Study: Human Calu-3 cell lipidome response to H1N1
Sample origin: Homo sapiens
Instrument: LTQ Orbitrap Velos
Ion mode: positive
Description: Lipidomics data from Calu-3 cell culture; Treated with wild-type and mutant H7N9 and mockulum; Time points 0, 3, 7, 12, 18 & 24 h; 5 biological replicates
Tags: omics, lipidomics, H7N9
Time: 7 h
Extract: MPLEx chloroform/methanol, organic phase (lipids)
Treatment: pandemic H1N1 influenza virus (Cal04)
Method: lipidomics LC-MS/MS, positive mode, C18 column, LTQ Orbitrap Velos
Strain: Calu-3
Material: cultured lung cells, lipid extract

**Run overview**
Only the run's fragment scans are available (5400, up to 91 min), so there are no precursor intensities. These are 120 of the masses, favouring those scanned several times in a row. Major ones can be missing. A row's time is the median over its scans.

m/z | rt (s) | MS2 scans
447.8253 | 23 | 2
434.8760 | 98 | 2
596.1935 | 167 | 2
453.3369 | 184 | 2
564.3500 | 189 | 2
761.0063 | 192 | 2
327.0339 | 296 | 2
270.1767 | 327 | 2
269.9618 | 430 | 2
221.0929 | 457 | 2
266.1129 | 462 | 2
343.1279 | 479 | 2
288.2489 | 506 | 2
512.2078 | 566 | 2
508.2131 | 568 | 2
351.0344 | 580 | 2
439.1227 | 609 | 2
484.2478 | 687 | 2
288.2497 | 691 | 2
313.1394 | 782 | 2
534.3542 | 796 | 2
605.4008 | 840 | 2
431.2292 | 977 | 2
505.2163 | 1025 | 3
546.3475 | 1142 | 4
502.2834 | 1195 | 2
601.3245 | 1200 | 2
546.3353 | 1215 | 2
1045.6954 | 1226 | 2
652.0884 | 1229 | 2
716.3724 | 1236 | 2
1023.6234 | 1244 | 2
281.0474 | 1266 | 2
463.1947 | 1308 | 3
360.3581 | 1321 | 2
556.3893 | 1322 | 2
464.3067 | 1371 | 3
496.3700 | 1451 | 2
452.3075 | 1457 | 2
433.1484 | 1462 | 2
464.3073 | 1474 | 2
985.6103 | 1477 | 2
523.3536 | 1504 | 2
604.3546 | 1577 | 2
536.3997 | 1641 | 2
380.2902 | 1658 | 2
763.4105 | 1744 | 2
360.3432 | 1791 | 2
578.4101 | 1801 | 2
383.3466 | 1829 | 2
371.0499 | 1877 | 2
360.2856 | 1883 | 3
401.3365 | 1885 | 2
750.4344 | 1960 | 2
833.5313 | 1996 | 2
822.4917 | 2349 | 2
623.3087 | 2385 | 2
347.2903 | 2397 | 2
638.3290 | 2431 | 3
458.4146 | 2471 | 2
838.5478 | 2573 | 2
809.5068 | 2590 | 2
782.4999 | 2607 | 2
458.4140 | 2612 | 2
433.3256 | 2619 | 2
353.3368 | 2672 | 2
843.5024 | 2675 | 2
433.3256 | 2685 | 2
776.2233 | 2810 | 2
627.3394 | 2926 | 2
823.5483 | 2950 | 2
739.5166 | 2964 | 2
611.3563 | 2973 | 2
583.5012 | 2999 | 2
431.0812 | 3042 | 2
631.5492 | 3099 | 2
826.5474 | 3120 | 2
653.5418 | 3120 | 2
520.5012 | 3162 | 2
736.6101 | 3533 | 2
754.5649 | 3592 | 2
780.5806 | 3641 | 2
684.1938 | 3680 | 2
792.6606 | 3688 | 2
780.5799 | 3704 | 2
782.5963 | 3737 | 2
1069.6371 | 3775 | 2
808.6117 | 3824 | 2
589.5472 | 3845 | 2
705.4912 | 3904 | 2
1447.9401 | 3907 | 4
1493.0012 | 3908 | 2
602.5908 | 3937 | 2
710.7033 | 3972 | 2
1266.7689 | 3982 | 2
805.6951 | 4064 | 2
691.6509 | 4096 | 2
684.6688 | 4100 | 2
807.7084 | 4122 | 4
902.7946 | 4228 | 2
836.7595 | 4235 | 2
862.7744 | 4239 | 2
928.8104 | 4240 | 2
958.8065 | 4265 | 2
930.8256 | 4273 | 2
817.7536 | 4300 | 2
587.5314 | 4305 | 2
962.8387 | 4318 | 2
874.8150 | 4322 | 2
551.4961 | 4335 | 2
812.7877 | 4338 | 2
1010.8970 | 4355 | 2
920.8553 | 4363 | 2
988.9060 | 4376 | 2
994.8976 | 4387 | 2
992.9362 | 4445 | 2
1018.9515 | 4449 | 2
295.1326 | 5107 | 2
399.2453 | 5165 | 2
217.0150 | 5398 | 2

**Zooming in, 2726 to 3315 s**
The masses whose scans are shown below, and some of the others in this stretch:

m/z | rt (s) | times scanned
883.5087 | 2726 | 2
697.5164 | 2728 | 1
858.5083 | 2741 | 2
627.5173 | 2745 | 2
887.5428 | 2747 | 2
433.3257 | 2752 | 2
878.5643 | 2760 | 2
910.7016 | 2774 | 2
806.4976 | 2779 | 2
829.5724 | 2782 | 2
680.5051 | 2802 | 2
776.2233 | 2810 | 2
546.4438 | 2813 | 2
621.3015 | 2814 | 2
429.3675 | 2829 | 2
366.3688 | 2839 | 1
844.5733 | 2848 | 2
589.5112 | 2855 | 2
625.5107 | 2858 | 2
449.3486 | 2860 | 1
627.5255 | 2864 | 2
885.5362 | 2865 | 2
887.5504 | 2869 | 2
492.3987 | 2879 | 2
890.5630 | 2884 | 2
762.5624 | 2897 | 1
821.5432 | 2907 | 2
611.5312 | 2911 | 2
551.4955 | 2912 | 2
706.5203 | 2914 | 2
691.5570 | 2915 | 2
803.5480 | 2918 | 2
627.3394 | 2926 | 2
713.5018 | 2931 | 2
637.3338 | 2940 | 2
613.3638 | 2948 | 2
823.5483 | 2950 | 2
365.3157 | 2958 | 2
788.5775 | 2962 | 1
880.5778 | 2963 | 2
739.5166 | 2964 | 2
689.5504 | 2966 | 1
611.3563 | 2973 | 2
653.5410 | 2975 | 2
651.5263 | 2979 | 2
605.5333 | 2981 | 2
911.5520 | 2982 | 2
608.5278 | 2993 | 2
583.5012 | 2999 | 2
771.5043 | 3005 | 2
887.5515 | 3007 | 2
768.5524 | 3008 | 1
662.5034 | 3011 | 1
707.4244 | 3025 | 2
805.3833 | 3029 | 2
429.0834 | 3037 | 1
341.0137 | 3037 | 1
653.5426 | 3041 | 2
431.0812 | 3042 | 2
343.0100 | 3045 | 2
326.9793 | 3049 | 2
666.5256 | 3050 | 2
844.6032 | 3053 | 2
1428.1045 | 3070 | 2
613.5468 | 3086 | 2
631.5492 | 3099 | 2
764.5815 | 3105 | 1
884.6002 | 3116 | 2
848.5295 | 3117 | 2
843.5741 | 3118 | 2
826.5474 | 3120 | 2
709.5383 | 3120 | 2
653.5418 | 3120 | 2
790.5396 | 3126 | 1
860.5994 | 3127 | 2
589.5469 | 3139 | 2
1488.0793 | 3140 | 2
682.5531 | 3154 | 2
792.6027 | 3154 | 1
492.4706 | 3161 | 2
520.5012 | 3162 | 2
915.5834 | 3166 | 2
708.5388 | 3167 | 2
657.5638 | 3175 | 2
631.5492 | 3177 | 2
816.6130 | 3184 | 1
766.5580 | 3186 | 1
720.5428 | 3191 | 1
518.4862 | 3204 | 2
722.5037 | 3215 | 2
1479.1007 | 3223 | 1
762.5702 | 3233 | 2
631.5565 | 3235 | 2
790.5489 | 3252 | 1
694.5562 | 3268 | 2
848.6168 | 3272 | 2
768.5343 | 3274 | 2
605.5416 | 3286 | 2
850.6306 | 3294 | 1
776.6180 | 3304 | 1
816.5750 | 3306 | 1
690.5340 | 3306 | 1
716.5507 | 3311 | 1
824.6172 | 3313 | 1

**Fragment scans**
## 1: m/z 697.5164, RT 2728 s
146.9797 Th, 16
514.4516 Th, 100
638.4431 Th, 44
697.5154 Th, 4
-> Mass differences fit C3H9N to 638.4431. Candidate ion formulas, none certain: C42H69N2O6+ 0.18.

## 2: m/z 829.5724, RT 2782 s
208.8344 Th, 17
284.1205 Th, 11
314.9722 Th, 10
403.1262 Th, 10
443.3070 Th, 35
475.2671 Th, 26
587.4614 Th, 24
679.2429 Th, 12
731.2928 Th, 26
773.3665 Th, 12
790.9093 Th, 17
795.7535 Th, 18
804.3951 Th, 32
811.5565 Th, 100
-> Ion formula probably C42H83N2NaO10P+. This ion alone may not settle the call.
Fragment ions: 811.5565 C42H81N2NaO9P+

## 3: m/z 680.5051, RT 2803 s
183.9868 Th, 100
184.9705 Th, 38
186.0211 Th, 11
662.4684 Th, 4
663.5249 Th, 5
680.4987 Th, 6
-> Likely inorganic or metal-containing ion.

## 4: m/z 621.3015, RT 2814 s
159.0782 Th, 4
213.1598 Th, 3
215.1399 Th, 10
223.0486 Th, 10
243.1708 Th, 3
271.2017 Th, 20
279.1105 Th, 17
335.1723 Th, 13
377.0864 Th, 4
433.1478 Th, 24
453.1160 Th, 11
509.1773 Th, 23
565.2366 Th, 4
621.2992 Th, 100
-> Mass differences fit C4H8 to 565.2366. Candidate ion formulas, none certain: C31H45N2O11+ 0.12.

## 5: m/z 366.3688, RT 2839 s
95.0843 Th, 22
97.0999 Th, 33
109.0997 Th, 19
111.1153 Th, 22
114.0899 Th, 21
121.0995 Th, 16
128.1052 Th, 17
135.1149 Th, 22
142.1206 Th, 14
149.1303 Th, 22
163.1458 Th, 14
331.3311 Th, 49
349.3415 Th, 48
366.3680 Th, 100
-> Mass differences fit NH3 to 349.3415, H2O + NH3 to 331.3311.

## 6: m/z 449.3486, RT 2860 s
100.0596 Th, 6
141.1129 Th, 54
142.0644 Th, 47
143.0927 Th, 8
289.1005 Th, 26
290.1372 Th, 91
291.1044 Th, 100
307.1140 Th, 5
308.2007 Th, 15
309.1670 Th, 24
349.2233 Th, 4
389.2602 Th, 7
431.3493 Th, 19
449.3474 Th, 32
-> Low-mass fragments fit 142.0644 C10H8N+, 141.1129 C6H13N4+.

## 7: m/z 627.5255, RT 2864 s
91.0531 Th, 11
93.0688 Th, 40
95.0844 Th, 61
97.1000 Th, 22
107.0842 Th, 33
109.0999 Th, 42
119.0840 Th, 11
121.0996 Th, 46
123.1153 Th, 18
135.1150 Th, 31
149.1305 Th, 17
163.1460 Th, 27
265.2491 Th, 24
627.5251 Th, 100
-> Ion formula probably C41H69O4+. The selected precursor is its M+2 isotope peak.

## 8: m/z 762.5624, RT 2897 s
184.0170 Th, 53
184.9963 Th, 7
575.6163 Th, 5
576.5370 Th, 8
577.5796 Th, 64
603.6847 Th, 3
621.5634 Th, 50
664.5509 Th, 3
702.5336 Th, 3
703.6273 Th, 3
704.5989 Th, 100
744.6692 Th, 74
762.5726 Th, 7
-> Ion formula probably C41H81NO9P+. This scan alone may not settle the call. Some main peaks are unassigned, so the spectrum may be mixed.

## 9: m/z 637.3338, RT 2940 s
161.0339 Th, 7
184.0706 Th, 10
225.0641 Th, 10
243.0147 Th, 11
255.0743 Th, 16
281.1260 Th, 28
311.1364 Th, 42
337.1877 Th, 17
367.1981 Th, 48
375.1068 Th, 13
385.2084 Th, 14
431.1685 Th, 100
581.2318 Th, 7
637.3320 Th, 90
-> Candidate ion formulas, none certain: C32H49N2O11+ 0.60. Under C32H49N2O11+: assigned product ions: 431.1685 C23H27O8+, 385.2084 C16H33O10+, 375.1068 C19H19O8+, 367.1981 C16H31O9+, 243.0147 C9H7O8+, 161.0339 C8H5N2O2+.

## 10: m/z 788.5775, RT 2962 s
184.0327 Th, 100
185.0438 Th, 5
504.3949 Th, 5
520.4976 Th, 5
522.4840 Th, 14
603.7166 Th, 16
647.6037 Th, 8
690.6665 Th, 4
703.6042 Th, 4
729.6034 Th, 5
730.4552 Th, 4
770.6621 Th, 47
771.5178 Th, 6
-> Ion formula probably C43H83NO9P+. This scan alone may not settle the call.

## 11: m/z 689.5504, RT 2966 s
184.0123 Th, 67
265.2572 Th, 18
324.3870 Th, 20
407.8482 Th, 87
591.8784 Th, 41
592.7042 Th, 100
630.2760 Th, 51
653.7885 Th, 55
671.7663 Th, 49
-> Likely inorganic or metal-containing ion.

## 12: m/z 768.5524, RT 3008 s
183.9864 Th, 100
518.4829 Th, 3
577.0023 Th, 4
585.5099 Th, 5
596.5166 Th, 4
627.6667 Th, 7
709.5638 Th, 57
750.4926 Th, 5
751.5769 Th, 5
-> Ion formula probably C43H79NO8P+. This scan alone may not settle the call.

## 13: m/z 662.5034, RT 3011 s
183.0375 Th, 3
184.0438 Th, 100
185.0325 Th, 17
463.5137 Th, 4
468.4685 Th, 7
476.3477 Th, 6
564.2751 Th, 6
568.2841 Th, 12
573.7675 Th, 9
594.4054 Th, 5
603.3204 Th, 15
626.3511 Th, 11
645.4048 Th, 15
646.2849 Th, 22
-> Candidate ion formulas, none certain: C36H74NO5P2+ 0.11.

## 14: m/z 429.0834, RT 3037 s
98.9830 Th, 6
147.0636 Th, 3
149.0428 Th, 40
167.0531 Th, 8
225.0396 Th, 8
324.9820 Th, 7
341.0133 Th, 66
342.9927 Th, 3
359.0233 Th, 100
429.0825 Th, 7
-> Probably not a sample metabolite as such: magnesium adduct ion, MgC18H19N3O6S+.

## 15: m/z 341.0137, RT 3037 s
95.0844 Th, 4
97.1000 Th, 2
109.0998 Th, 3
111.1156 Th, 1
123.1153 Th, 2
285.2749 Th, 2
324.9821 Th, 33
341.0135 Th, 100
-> Candidate ion formulas, none certain: C13H9O11+ 0.18.

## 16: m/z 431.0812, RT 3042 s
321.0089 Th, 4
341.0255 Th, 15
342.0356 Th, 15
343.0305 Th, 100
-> Likely inorganic or metal-containing ion. This scan alone may not settle the call.

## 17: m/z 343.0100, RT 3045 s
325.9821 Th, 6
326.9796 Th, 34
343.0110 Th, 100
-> Likely inorganic or metal-containing ion.

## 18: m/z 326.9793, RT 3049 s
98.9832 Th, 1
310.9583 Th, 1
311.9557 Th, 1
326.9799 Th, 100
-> Likely inorganic or metal-containing ion.

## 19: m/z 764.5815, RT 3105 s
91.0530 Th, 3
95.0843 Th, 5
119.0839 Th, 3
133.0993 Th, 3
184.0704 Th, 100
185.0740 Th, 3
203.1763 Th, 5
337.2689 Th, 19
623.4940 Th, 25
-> Ion formula probably C41H83NO9P+. This scan alone may not settle the call.

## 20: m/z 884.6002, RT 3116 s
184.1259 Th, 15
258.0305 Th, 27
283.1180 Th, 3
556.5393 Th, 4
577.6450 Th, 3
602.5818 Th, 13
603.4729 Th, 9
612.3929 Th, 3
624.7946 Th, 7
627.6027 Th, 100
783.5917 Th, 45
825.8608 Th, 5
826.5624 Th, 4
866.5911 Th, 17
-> Ion formula probably C48H87NO11P+. This scan alone may not settle the call.
Fragment ions: 866.5911 C48H85NO10P+ | 783.5917 C45H84O8P+ | 603.4729 C34H68O6P+ | 258.0305 C13H9NO3P+

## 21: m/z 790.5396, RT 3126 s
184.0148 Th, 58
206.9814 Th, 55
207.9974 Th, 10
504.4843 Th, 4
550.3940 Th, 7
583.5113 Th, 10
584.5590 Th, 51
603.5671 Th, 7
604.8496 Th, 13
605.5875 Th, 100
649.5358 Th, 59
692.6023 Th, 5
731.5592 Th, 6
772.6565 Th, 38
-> Ion formula probably C45H77NO8P+.

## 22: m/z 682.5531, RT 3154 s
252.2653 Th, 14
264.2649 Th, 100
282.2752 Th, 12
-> Likely inorganic or metal-containing ion. This scan alone may not settle the call.

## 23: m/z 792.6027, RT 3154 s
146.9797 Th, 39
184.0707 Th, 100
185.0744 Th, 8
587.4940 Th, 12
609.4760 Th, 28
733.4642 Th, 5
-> Ion formula probably C43H85NO9P+. The selected precursor is its M+2 isotope peak.

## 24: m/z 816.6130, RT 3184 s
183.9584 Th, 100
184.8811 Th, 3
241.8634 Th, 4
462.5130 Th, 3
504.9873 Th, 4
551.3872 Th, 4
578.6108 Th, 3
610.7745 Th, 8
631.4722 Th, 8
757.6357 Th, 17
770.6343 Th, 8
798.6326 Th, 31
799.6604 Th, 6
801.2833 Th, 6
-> Ion formula probably C45H87NO9P+. This scan alone may not settle the call. Some main peaks are unassigned, so the spectrum may be mixed.

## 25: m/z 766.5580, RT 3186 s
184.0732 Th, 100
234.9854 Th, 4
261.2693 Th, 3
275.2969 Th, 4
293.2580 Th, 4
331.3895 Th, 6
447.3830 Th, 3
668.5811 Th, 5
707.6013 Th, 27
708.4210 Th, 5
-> Ion formula probably C40H81NO10P+.
Fragment ions: 668.5811 C40H78NO6+ | 234.9854 C3H8O10P+ | 184.0732 C5H15NO4P+

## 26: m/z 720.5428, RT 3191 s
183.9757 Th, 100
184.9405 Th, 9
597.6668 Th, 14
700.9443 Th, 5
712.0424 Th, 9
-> Ion formula probably C42H74NO8+. This scan alone may not settle the call. Some main peaks are unassigned, so the spectrum may be mixed.

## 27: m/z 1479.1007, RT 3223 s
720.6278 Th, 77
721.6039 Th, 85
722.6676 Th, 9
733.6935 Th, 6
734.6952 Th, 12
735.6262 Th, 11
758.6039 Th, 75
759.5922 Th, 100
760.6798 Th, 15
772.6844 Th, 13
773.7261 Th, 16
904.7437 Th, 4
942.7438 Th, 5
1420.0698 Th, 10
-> Ion formula probably C81H158NO17P2+. Some main peaks are unassigned, so the spectrum may be mixed.

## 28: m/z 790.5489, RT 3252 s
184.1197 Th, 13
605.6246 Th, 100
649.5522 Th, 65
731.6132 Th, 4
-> Ion formula probably C42H79NO10P+. The selected precursor is its M+2 isotope peak.

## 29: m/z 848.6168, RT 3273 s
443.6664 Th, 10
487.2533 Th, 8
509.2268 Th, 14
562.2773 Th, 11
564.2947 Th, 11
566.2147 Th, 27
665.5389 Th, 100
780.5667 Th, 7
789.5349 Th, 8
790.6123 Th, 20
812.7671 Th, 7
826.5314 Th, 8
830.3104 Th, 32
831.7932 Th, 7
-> Ion formula probably C49H87NO8P+.
Fragment ions: 790.6123 C47H85NO6P+ | 780.5667 C48H79NO5P+

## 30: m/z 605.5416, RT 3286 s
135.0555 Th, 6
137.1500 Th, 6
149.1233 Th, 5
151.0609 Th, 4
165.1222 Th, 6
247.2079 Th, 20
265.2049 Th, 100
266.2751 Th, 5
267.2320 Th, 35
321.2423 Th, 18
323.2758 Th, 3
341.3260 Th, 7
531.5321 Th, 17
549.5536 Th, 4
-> Ion formula probably C39H71O4+. The selected precursor is its M+2 isotope peak.

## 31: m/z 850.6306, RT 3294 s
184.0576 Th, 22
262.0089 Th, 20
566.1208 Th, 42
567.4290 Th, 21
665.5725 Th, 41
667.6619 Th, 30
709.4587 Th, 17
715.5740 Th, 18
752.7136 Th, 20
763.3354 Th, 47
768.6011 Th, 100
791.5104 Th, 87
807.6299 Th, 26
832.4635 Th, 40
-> Ion formula probably C49H89NO8P+. This scan alone may not settle the call.

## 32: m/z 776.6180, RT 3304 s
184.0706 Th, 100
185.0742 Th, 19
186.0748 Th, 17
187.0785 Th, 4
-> Ion formula probably C43H87NO8P+. This scan alone may not settle the call.

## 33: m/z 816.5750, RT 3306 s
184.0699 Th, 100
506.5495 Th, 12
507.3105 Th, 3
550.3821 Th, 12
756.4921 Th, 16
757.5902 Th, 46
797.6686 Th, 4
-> Ion formula probably C44H83NO10P+.

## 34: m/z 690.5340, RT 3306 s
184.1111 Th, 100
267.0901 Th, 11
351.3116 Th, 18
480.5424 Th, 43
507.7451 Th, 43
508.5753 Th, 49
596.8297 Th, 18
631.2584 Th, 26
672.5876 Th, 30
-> Ion formula probably C38H75NO7P+. The selected precursor is its M+2 isotope peak.

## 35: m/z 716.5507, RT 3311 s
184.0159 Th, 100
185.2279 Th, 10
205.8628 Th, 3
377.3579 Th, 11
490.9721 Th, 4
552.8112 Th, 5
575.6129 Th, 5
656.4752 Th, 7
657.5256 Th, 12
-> Ion formula probably C40H77NO7P+.

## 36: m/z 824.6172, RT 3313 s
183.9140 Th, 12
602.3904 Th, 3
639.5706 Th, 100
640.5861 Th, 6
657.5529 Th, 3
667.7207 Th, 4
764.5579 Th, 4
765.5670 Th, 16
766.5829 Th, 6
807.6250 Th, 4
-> Ion formula probably C47H87NO8P+.
Fragment ions: 765.5670 C44H80NO7P+• | 764.5579 C44H79NO7P+ | 640.5861 C39H78NO5+ | 639.5706 C43H75O3+

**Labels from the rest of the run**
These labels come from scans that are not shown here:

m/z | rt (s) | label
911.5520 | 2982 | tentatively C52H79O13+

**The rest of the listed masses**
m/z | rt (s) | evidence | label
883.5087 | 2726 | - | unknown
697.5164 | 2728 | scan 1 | unknown
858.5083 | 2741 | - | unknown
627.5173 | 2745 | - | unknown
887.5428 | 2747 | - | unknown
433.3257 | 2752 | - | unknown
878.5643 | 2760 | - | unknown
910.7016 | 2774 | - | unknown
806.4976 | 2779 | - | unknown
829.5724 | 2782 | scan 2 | tentatively C42H83N2NaO10P+
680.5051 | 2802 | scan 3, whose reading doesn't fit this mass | unknown
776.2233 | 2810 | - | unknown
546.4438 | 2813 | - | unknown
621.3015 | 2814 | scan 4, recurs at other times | unknown (perhaps background, or a peak's tail)
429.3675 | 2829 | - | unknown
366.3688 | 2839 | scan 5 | unknown
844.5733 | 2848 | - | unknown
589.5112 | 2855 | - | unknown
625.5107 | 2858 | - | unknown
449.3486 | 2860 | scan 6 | unknown
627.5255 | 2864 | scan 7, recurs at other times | perhaps an isotope peak of C41H69O4+ (perhaps background, or a peak's tail)
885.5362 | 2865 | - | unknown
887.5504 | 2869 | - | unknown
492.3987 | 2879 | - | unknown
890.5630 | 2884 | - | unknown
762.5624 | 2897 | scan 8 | tentatively C41H81NO9P+ (the spectrum may be mixed)
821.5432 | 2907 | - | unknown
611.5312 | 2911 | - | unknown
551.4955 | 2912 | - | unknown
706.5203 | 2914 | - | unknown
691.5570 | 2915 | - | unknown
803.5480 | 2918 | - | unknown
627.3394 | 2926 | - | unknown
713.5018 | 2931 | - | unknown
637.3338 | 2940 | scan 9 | unknown
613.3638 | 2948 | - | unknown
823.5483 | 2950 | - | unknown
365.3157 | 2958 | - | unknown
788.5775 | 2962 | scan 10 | tentatively C43H83NO9P+
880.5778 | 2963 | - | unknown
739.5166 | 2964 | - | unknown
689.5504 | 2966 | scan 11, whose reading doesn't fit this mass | unknown
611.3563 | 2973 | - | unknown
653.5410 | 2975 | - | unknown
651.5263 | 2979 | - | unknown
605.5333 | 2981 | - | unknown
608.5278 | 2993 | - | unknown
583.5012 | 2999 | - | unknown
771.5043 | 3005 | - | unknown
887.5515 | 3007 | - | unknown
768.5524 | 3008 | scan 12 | tentatively C43H79NO8P+
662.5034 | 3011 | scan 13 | unknown
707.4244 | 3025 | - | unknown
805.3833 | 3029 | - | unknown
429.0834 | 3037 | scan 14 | probably a magnesium adduct ion
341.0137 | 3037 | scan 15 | unknown
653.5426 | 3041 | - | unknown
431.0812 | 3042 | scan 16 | probably an inorganic or metal-containing ion
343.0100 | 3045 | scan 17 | probably an inorganic or metal-containing ion
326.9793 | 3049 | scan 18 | probably an inorganic or metal-containing ion
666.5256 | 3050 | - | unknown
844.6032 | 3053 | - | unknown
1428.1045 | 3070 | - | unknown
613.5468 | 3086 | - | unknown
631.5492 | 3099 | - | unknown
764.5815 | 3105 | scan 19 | tentatively C41H83NO9P+
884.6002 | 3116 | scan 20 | tentatively C48H87NO11P+
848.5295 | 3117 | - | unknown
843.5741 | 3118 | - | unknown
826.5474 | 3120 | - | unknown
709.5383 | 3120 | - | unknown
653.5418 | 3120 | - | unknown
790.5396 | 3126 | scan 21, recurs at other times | tentatively C45H77NO8P+ (perhaps background, or a peak's tail)
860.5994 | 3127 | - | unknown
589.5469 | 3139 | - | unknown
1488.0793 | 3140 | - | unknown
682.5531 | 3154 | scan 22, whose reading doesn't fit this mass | unknown
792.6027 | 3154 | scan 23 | perhaps an isotope peak of C43H85NO9P+
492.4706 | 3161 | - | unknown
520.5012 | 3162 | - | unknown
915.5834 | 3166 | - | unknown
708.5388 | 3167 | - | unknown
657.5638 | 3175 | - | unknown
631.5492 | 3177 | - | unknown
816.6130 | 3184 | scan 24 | tentatively C45H87NO9P+ (the spectrum may be mixed)
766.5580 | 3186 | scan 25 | tentatively C40H81NO10P+
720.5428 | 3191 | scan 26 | tentatively C42H74NO8+ (the spectrum may be mixed)
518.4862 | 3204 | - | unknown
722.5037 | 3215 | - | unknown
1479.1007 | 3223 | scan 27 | tentatively C81H158NO17P2+ (the spectrum may be mixed)
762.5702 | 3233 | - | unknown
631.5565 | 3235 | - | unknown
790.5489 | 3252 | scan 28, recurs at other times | perhaps an isotope peak of C42H79NO10P+ (perhaps background, or a peak's tail)
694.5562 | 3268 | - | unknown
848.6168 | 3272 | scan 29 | tentatively C49H87NO8P+
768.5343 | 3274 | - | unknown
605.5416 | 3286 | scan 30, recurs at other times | perhaps an isotope peak of C39H71O4+ (perhaps background, or a peak's tail)
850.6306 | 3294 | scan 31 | tentatively C49H89NO8P+
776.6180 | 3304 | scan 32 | tentatively C43H87NO8P+
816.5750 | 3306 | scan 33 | tentatively C44H83NO10P+
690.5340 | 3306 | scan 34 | perhaps an isotope peak of C38H75NO7P+
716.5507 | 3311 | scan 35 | perhaps an isotope peak of C40H77NO7P+
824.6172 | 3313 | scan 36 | tentatively C47H87NO8P+